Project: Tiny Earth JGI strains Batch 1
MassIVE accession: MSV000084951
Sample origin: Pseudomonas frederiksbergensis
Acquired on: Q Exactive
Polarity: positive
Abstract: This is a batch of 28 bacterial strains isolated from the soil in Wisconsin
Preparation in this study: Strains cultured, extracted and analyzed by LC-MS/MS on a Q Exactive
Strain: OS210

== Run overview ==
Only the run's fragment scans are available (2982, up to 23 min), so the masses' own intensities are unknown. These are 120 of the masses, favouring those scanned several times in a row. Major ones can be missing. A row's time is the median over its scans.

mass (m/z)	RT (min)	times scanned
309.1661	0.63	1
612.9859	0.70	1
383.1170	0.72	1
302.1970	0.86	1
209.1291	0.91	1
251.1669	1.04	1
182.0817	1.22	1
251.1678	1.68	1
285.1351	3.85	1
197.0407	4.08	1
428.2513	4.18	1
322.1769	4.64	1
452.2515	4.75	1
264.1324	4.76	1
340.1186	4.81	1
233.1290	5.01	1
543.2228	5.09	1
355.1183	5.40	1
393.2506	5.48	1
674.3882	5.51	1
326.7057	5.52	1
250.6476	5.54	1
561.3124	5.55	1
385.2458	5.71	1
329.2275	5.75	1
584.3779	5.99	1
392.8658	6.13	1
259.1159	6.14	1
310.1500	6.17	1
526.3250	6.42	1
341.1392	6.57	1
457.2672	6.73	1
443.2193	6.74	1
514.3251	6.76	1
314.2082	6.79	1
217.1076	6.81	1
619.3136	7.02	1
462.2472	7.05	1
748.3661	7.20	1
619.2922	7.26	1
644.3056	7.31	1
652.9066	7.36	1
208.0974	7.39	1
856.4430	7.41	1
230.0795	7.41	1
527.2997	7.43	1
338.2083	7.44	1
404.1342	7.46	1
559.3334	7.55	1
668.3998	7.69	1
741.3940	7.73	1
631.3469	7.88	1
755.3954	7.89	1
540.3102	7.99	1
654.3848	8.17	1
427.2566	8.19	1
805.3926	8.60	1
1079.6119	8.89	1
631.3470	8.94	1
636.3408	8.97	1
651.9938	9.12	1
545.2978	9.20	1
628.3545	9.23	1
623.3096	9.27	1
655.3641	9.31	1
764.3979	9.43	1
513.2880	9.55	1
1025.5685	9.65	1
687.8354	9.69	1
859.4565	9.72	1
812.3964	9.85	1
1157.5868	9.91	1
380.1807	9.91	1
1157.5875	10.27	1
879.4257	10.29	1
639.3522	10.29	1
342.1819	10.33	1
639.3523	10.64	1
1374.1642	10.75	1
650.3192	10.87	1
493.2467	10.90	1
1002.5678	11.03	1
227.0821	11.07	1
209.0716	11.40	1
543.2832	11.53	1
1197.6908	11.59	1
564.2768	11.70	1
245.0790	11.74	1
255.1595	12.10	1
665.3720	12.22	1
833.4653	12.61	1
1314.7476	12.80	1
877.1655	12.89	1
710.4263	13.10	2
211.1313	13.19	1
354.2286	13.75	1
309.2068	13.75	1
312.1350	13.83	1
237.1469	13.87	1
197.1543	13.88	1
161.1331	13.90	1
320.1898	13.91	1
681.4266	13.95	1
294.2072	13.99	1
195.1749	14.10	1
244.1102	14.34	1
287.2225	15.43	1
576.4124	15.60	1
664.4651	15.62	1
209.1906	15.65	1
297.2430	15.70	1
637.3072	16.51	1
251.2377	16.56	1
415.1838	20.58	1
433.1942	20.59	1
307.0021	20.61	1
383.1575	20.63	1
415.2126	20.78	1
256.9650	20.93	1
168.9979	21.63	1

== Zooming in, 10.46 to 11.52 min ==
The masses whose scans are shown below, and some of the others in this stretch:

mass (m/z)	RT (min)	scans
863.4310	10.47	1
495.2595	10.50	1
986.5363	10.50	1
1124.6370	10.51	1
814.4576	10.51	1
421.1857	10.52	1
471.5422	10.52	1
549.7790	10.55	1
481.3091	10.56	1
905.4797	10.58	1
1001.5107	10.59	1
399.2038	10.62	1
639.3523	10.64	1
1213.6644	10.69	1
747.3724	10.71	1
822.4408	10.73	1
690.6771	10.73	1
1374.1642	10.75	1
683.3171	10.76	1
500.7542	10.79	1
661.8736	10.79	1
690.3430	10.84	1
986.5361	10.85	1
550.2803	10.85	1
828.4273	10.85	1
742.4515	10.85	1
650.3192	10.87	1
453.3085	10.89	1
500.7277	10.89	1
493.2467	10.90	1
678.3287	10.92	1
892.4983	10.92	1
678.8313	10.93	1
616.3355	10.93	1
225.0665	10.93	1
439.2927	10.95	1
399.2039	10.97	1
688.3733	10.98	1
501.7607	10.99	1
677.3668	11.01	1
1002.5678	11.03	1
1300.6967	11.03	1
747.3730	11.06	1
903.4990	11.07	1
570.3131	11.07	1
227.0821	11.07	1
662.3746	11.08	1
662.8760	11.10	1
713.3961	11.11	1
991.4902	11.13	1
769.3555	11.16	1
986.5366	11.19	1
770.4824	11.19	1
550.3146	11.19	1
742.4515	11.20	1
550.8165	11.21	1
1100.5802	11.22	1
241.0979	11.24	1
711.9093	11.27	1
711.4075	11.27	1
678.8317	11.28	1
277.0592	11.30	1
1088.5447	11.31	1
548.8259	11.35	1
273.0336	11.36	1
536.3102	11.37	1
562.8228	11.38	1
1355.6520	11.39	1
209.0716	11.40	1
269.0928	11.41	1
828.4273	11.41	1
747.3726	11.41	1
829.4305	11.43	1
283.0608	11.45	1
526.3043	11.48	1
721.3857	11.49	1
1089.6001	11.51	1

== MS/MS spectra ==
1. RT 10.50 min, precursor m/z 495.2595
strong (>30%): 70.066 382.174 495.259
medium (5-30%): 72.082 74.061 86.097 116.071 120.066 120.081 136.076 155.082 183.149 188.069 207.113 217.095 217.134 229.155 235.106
Ion C25H36N4NaO5+, likely [M+Na]+ of C25H36N4O5; structure open. This ion alone may not settle the call. (p = 0.79).
Peak formulas, by exact mass:
  70.066 C4H8N+
  72.082 C4H10N+
  74.061 C3H8NO+
  86.097 C5H12N+
  116.071 C5H10NO2+
  120.066 C4H10NO3+
  120.081 C8H10N+
  136.076 C8H10NO+
  155.082 C7H11N2O2+
  183.149 C10H19N2O+
  188.069 C9H11NNaO2+
  207.113 C11H15N2O2+
  217.095 C10H14N2NaO2+
  217.134 C13H17N2O+
  229.155 C11H21N2O3+
  235.106 C10H16N2NaO3+
  382.174 C19H25N3NaO4+
  495.259 precursor

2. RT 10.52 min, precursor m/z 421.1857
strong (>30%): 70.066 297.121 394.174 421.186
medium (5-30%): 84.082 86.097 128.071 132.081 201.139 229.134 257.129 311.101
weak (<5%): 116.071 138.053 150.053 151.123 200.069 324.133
Best ion formula, uncertain: C21H26N4NaO4+. (p = 0.63).
Peak formulas, by exact mass:
  70.066 C4H8N+
  84.082 C5H10N+
  86.097 C5H12N+
  128.071 C6H10NO2+
  132.081 C9H10N+
  201.139 C13H17N2+
  229.134 C14H17N2O+
  257.129 C15H17N2O2+
  297.121 C15H18N2NaO3+
  311.101 C15H16N2NaO4+
  394.174 C20H25N3NaO4+ loss of HCN
  421.186 precursor

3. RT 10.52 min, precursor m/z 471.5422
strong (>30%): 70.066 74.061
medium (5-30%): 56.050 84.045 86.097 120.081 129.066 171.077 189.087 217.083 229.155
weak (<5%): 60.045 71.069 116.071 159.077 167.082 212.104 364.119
By mass alone: 171.077 C7H11N2O3+, 129.066 C5H9N2O2+, 120.081 C8H10N+, 86.097 C5H12N+, 84.045 C4H6NO+.

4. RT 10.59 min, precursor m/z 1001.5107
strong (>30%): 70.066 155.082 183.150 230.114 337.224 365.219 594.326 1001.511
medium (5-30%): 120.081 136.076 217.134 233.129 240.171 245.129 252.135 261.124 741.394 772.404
Tentatively CCC(C)C(NC(=O)C1CCCN1C(=O)CNC(=O)C1CCCN1C(=O)C(Cc1ccccc1)NC(=O)C1CCCN1C(=O)C(N)Cc1ccc(O)cc1)C(=O)N1CCCC1C(=O)NC(CC(N)=O)C(=O)O or a related isomer (C50H68N10O12, [M+H]+). (p = 0.51).
Possible structures for C50H68N10O12 [M+H]+ (probability):
  39% CCC(C)C(NC(=O)C1CCCN1C(=O)CNC(=O)C1CCCN1C(=O)C(Cc1ccccc1)NC(=O)C1CCCN1C(=O)C(N)Cc1ccc(O)cc1)C(=O)N1CCCC1C(=O)NC(CC(N)=O)C(=O)O
  61% something else
Peak formulas, by exact mass:
  70.066 C4H8N+
  120.081 C8H10N+
  136.076 C8H10NO+
  155.082 C7H11N2O2+
  183.150 C10H19N2O+
  217.134 C13H17N2O+
  230.114 C9H16N3O4+
  233.129 C13H17N2O2+
  240.171 C12H22N3O2+
  245.129 C14H17N2O2+
  252.135 C12H18N3O3+
  261.124 C14H17N2O3+
  1001.511 precursor

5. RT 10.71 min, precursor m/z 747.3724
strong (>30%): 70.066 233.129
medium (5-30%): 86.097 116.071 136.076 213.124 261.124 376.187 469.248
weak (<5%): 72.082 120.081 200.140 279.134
Ion C39H51N6O9+, likely [M+H]+ of C39H50N6O9; structure open. (p = 0.97). Class: Polypeptides.
Possible structures for C39H50N6O9 [M+H]+ (probability):
  10% CC(C)CC(NC(=O)C(Cc1ccccc1)NC(=O)C1CCC(=O)N1)C(=O)N1CCCC1C(=O)NC(Cc1ccc(O)cc1)C(=O)N1CCCC1C(=O)O (in silico)
  90% something else
Peak formulas, by exact mass:
  70.066 C4H8N+
  72.082 C4H10N+
  86.097 C5H12N+
  116.071 C5H10NO2+
  120.081 C8H10N+
  136.076 C8H10NO+
  213.124 C10H17N2O3+
  233.129 C13H17N2O2+
  261.124 C14H17N2O3+
  279.134 C14H19N2O4+
  376.187 C19H26N3O5+

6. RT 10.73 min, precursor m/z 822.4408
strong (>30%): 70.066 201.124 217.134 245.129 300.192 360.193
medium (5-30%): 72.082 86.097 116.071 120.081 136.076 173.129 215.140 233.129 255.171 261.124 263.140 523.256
Ion C42H60N7O10+, likely [M+H]+ of C42H59N7O10; structure open. (p = 0.98). Class: Carboxylic acids and derivatives.
Possible structures for C42H59N7O10 [M+H]+ (probability):
  7% CC(C)CC(NC(=O)C(N)CO)C(=O)NC(C(=O)NC(Cc1ccc(O)cc1)C(=O)N1CCCC1C(=O)NC(Cc1ccccc1)C(=O)N1CCCC1C(=O)O)C(C)C (in silico)
  3% CCC(C)C(NC(=O)C(N)CO)C(=O)NC(C(=O)NC(Cc1ccc(O)cc1)C(=O)N1CCCC1C(=O)NC(Cc1ccccc1)C(=O)N1CCCC1C(=O)O)C(C)C (in silico)
  90% something else
Peak formulas, by exact mass:
  70.066 C4H8N+
  72.082 C4H10N+
  86.097 C5H12N+
  116.071 C5H10NO2+
  120.081 C8H10N+
  136.076 C8H10NO+
  173.129 C8H17N2O2+
  201.124 C9H17N2O3+
  215.140 C10H19N2O3+
  217.134 C13H17N2O+
  233.129 C13H17N2O2+
  245.129 C14H17N2O2+
  255.171 C13H23N2O3+
  261.124 C14H17N2O3+
  263.140 C14H19N2O3+
  300.192 C14H26N3O4+
  360.193 C19H26N3O4+

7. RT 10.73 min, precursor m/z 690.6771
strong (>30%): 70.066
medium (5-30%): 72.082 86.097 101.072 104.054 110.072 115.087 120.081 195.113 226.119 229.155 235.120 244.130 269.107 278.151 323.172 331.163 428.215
By mass alone: 120.081 C8H10N+, 115.087 C5H11N2O+, 110.072 C5H8N3+, 101.072 C4H9N2O+, 86.097 C5H12N+.

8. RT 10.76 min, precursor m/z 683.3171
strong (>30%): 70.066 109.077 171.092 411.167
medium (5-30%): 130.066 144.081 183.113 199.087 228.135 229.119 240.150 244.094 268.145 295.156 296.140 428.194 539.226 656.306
Neutral losses: HCN to 656.306. By mass alone: 171.092 C11H11N2+, 144.081 C10H10N+, 130.066 C9H8N+, 109.077 C6H9N2+.

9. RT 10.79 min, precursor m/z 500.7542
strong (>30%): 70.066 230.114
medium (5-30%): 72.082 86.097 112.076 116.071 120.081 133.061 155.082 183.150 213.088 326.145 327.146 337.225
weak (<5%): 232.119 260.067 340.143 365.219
By mass alone: 155.082 C7H11N2O2+, 120.081 C8H10N+, 116.071 C5H10NO2+, 112.076 C6H10NO+, 86.097 C5H12N+.

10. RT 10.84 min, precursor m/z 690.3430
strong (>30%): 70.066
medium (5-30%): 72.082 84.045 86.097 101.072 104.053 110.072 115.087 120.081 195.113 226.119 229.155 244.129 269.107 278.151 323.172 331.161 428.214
By mass alone: 120.081 C8H10N+, 115.087 C5H11N2O+, 110.072 C5H8N3+, 101.072 C4H9N2O+, 86.097 C5H12N+, 84.045 C4H6NO+.

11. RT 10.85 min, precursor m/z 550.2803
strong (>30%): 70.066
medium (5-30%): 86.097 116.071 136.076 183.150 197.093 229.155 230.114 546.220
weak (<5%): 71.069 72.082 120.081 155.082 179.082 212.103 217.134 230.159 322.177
By mass alone: 136.076 C8H10NO+, 116.071 C5H10NO2+, 86.097 C5H12N+.

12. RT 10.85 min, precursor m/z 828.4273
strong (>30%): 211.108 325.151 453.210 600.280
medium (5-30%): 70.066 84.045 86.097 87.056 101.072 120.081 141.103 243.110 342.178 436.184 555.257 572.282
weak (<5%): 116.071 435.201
By mass alone: 141.103 C7H13N2O+, 120.081 C8H10N+, 101.072 C4H9N2O+, 87.056 C3H7N2O+, 86.097 C5H12N+, 84.045 C4H6NO+.

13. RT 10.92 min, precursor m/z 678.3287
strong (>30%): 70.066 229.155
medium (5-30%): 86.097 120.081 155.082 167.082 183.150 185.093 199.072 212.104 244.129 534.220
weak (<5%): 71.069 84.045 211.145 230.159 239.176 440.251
By mass alone: 167.082 C8H11N2O2+, 155.082 C7H11N2O2+, 120.081 C8H10N+, 86.097 C5H12N+.

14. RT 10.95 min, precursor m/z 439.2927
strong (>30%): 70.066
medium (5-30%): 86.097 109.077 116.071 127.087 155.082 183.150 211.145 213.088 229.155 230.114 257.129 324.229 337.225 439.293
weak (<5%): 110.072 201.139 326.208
Ion C22H39N4O5+, likely [M+H]+ of C22H38N4O5; structure open. (p = 0.71).
Peak formulas, by exact mass:
  70.066 C4H8N+
  86.097 C5H12N+
  109.077 C6H9N2+
  116.071 C5H10NO2+
  127.087 C6H11N2O+
  155.082 C7H11N2O2+
  183.150 C10H19N2O+
  201.139 C13H17N2+
  211.145 C11H19N2O2+
  213.088 C9H13N2O4+
  229.155 C11H21N2O3+
  230.114 C9H16N3O4+
  324.229 C17H30N3O3+
  326.208 C16H28N3O4+
  337.225 C17H29N4O3+
  439.293 precursor

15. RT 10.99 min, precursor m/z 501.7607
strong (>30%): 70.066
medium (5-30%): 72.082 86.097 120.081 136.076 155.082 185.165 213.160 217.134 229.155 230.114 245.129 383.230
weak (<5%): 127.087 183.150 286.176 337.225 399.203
By mass alone: 155.082 C7H11N2O2+, 136.076 C8H10NO+, 120.081 C8H10N+, 86.097 C5H12N+.

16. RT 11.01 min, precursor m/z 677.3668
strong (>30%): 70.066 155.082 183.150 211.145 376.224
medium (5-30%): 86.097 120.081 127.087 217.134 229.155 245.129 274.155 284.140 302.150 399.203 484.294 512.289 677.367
Ion C36H49N6O7+, likely [M+H]+ of C36H48N6O7; structure open. (p = 0.91). Class: Polypeptides.
Possible structures for C36H48N6O7 [M+H]+ (probability):
  11% CC(C)CC(NC(=O)C1CCCN1C(=O)C(Cc1ccccc1)NC(=O)C1CCCN1C(=O)CN)C(=O)NC(Cc1ccccc1)C(=O)O (in silico)
  5% CCC(C)C(NC(=O)C1CCCN1C(=O)C(Cc1ccccc1)NC(=O)C1CCCN1C(=O)CN)C(=O)NC(Cc1ccccc1)C(=O)O (in silico)
  84% something else
Peak formulas, by exact mass:
  70.066 C4H8N+
  86.097 C5H12N+
  120.081 C8H10N+
  127.087 C6H11N2O+
  155.082 C7H11N2O2+
  183.150 C10H19N2O+
  211.145 C11H19N2O2+
  217.134 C13H17N2O+
  229.155 C11H21N2O3+
  245.129 C14H17N2O2+
  274.155 C15H20N3O2+
  284.140 C16H18N3O2+
  302.150 C16H20N3O3+
  376.224 C20H30N3O4+
  399.203 C21H27N4O4+
  484.294 C26H38N5O4+
  512.289 C27H38N5O5+
  677.367 precursor

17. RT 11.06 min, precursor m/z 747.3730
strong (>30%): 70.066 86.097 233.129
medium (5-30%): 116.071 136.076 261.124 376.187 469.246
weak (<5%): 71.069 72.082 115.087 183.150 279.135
Ion C39H51N6O9+, likely [M+H]+ of C39H50N6O9; structure open. (p = 0.98). Class: Polypeptides.
Possible structures for C39H50N6O9 [M+H]+ (probability):
  10% CC(C)CC(NC(=O)C(Cc1ccccc1)NC(=O)C1CCC(=O)N1)C(=O)N1CCCC1C(=O)NC(Cc1ccc(O)cc1)C(=O)N1CCCC1C(=O)O (in silico)
  90% something else
Peak formulas, by exact mass:
  70.066 C4H8N+
  86.097 C5H12N+
  116.071 C5H10NO2+
  136.076 C8H10NO+
  233.129 C13H17N2O2+
  261.124 C14H17N2O3+

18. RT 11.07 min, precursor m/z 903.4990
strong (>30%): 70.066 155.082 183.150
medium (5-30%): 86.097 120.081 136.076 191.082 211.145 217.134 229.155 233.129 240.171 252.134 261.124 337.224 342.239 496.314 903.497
Ion C47H67N8O10+, likely [M+H]+ of C47H66N8O10; structure open. (p = 0.96). Class: Carboxylic acids and derivatives.
Possible structures for C47H66N8O10 [M+H]+ (probability):
  9% CCC(C)C(NC(=O)C1CCCN1C(=O)CNC(=O)C1CCCN1C(=O)C(Cc1ccccc1)NC(=O)C1CCCN1C(=O)C(N)Cc1ccc(O)cc1)C(=O)NC(CC(C)C)C(=O)O (in silico)
  4% CC(C)CC(NC(=O)C(CC(C)C)NC(=O)C1CCCN1C(=O)CNC(=O)C1CCCN1C(=O)C(Cc1ccccc1)NC(=O)C1CCCN1C(=O)C(N)Cc1ccc(O)cc1)C(=O)O (in silico)
  87% something else
Peak formulas, by exact mass:
  70.066 C4H8N+
  86.097 C5H12N+
  120.081 C8H10N+
  136.076 C8H10NO+
  155.082 C7H11N2O2+
  183.150 C10H19N2O+
  191.082 C10H11N2O2+
  211.145 C11H19N2O2+
  217.134 C13H17N2O+
  229.155 C11H21N2O3+
  233.129 C13H17N2O2+
  240.171 C12H22N3O2+
  252.134 C12H18N3O3+
  261.124 C14H17N2O3+
  342.239 C15H30N6O3+•
  903.497 precursor

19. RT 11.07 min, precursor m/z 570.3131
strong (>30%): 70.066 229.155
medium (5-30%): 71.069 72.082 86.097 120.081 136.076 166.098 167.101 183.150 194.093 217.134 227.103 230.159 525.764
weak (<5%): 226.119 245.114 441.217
Best ion formula, uncertain: C29H41N6O6+. The selected precursor is its M+1 isotope peak. (p = 0.78)

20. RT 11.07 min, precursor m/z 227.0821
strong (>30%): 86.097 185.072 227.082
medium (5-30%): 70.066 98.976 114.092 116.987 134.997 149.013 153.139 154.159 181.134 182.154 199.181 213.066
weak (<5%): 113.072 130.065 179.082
Best ion formula, uncertain: C13H11N2O2+.

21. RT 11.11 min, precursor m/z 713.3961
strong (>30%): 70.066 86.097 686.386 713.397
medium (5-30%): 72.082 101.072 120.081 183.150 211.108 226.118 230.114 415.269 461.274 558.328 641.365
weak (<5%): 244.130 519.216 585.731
Best ion formula, uncertain: C33H54N8NaO8+. (p = 0.69).
Peak formulas, by exact mass:
  70.066 C4H8N+
  72.082 C4H10N+
  86.097 C5H12N+
  101.072 C4H9N2O+
  120.081 C8H10N+
  183.150 C10H19N2O+
  211.108 C10H15N2O3+
  461.274 C19H37N6O7+
  641.365 C31H50N6NaO7+ loss of C2H4N2O
  686.386 C32H53N7NaO8+ loss of HCN
  713.397 precursor

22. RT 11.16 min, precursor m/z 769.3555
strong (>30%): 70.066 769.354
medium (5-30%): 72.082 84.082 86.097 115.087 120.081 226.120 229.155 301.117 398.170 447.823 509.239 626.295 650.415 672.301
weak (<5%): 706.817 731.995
Ion C39H50N6NaO9+, likely [M+Na]+ of C39H50N6O9; structure open. (p = 0.96). Class: Polypeptides.
Peak formulas, by exact mass:
  70.066 C4H8N+
  72.082 C4H10N+
  84.082 C5H10N+
  86.097 C5H12N+
  115.087 C5H11N2O+
  120.081 C8H10N+
  226.120 C10H16N3O3+
  229.155 C11H21N2O3+
  301.117 C14H18N2NaO4+
  398.170 C19H25N3NaO5+
  509.239 C25H34N4NaO6+
  626.295 C33H41N5NaO6+
  672.301 C34H43N5NaO8+ loss of C5H7NO
  769.354 precursor

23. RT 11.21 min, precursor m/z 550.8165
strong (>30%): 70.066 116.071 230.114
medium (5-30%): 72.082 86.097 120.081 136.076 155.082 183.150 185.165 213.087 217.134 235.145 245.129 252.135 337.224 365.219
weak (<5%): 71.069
By mass alone: 155.082 C7H11N2O2+, 136.076 C8H10NO+, 120.081 C8H10N+, 116.071 C5H10NO2+, 86.097 C5H12N+.

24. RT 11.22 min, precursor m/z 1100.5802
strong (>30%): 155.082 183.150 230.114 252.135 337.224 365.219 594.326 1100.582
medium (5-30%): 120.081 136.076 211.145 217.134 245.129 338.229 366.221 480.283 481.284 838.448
Ion C55H78N11O13+, likely [M+H]+ of C55H77N11O13; structure open. (p = 0.92). Class: Carboxylic acids and derivatives.
Possible structures for C55H77N11O13 [M+H]+ (probability):
  19% CCC(C)C(NC(=O)C1CCCN1C(=O)CNC(=O)C1CCCN1C(=O)C(Cc1ccccc1)NC(=O)C1CCCN1C(=O)C(Cc1ccc(O)cc1)NC(=O)C(N)C(C)C)C(=O)N1CCCC1C(=O)NC(CC(N)=O)C(=O)O
  81% something else
Peak formulas, by exact mass:
  120.081 C8H10N+
  136.076 C8H10NO+
  155.082 C7H11N2O2+
  183.150 C10H19N2O+
  211.145 C11H19N2O2+
  217.134 C13H17N2O+
  230.114 C9H16N3O4+
  245.129 C14H17N2O2+
  252.135 C12H18N3O3+
  1100.582 precursor

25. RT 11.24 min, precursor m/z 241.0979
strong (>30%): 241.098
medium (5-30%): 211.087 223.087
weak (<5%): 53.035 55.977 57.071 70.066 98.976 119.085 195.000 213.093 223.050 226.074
Ion C14H13N2O2+, likely [M+H]+ of C14H12N2O2; structure open. (p = 0.70).
Peak formulas, by exact mass:
  70.066 C4H8N+
  211.087 C13H11N2O+ loss of CH2O
  223.087 C14H11N2O+ loss of H2O
  226.074 C13H10N2O2+•
  241.098 precursor

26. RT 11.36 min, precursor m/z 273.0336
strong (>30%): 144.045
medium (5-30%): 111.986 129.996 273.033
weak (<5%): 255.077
The ion is C13H9N2O3S+. (p = 1.00). Class: Indoles and derivatives.
Peak formulas, by exact mass:
  111.986 C4H2NOS+
  129.996 C4H4NO2S+
  144.045 C9H6NO+
  273.033 precursor

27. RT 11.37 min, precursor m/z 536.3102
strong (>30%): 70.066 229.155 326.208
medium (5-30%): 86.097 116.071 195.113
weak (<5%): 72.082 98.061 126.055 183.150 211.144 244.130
Ion C26H42N5O7+, likely [M+H]+ of C26H41N5O7; structure open. (p = 0.99). Class: Polypeptides.
Possible structures for C26H41N5O7 [M+H]+ (probability):
  8% CC(C)CC(NC(=O)C1CCCN1C(=O)C1CCCN1C(=O)C(NC(=O)C1CCC(=O)N1)C(C)C)C(=O)O (in silico)
  5% CCC(C)C(NC(=O)C1CCCN1C(=O)C1CCCN1C(=O)C(NC(=O)C1CCC(=O)N1)C(C)C)C(=O)O (in silico)
  87% something else
Peak formulas, by exact mass:
  70.066 C4H8N+
  72.082 C4H10N+
  86.097 C5H12N+
  98.061 C5H8NO+
  116.071 C5H10NO2+
  126.055 C6H8NO2+
  183.150 C10H19N2O+
  195.113 C10H15N2O2+
  229.155 C11H21N2O3+
  326.208 C16H28N3O4+

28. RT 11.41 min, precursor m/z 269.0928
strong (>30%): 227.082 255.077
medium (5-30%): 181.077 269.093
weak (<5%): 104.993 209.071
Ion C15H13N2O3+, likely [M+H]+ of C15H12N2O3; structure open. (p = 1.00). Class: Harmala alkaloids.
Possible structures for C15H12N2O3 [M+H]+ (probability):
  25% COC(=O)c1cc2c([nH]c3ccccc32)c(C(C)=O)n1
  5% COC(=O)c1cc2c([nH]c3ccccc32)c(C=CO)n1 (in silico)
  5% COC(=O)c1nc(C=O)c2[nH]c3ccccc3c2c1C
  65% something else
Peak formulas, by exact mass:
  181.077 C12H9N2+ loss of C3H4O3
  227.082 C13H11N2O2+ loss of C2H2O
  255.077 C14H11N2O3+ loss of CH2
  269.093 precursor

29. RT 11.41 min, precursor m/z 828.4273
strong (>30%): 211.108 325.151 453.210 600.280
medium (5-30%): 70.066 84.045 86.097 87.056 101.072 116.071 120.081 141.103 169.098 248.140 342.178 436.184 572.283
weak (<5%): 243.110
By mass alone: 169.098 C8H13N2O2+, 141.103 C7H13N2O+, 120.081 C8H10N+, 116.071 C5H10NO2+, 101.072 C4H9N2O+, 87.056 C3H7N2O+.

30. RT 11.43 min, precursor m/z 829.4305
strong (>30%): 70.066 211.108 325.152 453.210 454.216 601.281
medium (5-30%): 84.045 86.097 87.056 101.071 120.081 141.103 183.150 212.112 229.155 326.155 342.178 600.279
By mass alone: 141.103 C7H13N2O+, 120.081 C8H10N+, 101.071 C4H9N2O+, 87.056 C3H7N2O+, 86.097 C5H12N+.

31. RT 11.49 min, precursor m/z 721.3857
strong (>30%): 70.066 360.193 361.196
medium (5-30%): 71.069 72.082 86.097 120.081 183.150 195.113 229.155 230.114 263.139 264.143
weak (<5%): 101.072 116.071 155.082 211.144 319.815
Best ion formula, uncertain: C35H54N5O11+. The selected precursor is its M+1 isotope peak. (p = 0.72)

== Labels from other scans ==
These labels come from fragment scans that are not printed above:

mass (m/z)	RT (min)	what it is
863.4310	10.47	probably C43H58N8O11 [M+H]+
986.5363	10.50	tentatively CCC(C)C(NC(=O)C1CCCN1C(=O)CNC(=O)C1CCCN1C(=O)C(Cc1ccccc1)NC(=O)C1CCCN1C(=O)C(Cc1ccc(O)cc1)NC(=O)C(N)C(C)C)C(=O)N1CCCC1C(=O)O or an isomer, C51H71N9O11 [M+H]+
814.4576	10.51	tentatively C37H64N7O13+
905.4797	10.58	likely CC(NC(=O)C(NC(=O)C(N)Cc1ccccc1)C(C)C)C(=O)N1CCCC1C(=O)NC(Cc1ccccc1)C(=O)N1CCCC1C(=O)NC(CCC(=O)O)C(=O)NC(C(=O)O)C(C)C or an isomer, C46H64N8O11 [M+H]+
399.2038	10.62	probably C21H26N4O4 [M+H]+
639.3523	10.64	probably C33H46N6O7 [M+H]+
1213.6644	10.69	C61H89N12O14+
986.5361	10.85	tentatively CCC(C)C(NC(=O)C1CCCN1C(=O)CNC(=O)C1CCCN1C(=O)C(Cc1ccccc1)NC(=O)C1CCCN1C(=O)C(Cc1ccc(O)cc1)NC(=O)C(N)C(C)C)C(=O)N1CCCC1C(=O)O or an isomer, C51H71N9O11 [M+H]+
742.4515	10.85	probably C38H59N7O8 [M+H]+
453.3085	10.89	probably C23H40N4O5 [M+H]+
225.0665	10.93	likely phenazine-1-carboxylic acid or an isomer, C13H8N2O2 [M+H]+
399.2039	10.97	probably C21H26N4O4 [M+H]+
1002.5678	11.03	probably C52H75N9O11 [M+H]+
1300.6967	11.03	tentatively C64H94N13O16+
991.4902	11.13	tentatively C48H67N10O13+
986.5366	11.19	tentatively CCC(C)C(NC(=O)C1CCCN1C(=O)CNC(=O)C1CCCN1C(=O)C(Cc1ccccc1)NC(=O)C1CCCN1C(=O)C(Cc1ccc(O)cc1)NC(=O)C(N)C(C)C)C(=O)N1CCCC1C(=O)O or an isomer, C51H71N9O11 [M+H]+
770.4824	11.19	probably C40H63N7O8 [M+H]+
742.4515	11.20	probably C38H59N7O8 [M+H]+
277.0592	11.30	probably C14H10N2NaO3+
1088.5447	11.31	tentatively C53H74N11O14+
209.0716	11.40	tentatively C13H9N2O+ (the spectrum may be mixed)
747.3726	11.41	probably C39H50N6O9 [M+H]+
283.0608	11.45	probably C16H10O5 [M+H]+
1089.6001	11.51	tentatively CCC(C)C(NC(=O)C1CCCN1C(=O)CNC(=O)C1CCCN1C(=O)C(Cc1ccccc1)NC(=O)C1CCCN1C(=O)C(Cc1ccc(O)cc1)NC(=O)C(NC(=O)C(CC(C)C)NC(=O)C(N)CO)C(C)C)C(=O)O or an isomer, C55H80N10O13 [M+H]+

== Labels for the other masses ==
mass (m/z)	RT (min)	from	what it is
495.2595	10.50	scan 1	probably C25H36N4O5 [M+Na]+
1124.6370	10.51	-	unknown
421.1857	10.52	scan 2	tentatively C21H26N4NaO4+
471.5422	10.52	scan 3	unknown
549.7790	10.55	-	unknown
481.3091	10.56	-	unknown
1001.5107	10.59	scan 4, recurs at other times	tentatively CCC(C)C(NC(=O)C1CCCN1C(=O)CNC(=O)C1CCCN1C(=O)C(Cc1ccccc1)NC(=O)C1CCCN1C(=O)C(N)Cc1ccc(O)cc1)C(=O)N1CCCC1C(=O)NC(CC(N)=O)C(=O)O or an isomer, C50H68N10O12 [M+H]+ (perhaps background, or a peak's tail)
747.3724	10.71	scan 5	probably C39H50N6O9 [M+H]+
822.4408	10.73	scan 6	probably C42H59N7O10 [M+H]+
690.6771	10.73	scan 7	unknown
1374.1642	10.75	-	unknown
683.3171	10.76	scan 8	unknown
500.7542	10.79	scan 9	unknown
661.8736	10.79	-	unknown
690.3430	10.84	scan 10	unknown
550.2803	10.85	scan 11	unknown
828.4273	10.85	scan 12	unknown
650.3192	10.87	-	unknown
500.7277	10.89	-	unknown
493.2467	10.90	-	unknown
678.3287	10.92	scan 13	unknown
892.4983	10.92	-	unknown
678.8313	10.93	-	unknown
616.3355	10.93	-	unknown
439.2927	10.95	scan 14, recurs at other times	probably C22H38N4O5 [M+H]+ (perhaps background, or a peak's tail)
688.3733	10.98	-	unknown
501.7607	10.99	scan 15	unknown
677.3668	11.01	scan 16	probably C36H48N6O7 [M+H]+
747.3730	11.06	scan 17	probably C39H50N6O9 [M+H]+
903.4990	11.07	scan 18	probably C47H66N8O10 [M+H]+
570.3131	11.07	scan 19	perhaps an isotope peak of C29H41N6O6+
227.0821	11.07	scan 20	tentatively C13H11N2O2+
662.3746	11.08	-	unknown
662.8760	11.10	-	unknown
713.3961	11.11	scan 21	tentatively C33H54N8NaO8+
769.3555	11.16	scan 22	probably C39H50N6O9 [M+Na]+
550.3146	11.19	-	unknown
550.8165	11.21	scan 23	unknown
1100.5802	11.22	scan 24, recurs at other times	probably C55H77N11O13 [M+H]+ (perhaps background, or a peak's tail)
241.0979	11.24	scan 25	probably C14H12N2O2 [M+H]+
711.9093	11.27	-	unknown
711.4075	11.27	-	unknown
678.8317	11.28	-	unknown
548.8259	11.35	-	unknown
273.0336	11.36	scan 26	C13H9N2O3S+
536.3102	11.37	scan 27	probably C26H41N5O7 [M+H]+
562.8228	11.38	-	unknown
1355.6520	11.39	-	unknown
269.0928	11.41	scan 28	probably C15H12N2O3 [M+H]+
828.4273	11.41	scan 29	unknown
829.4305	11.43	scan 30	unknown
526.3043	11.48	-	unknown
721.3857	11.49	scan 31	perhaps an isotope peak of C35H54N5O11+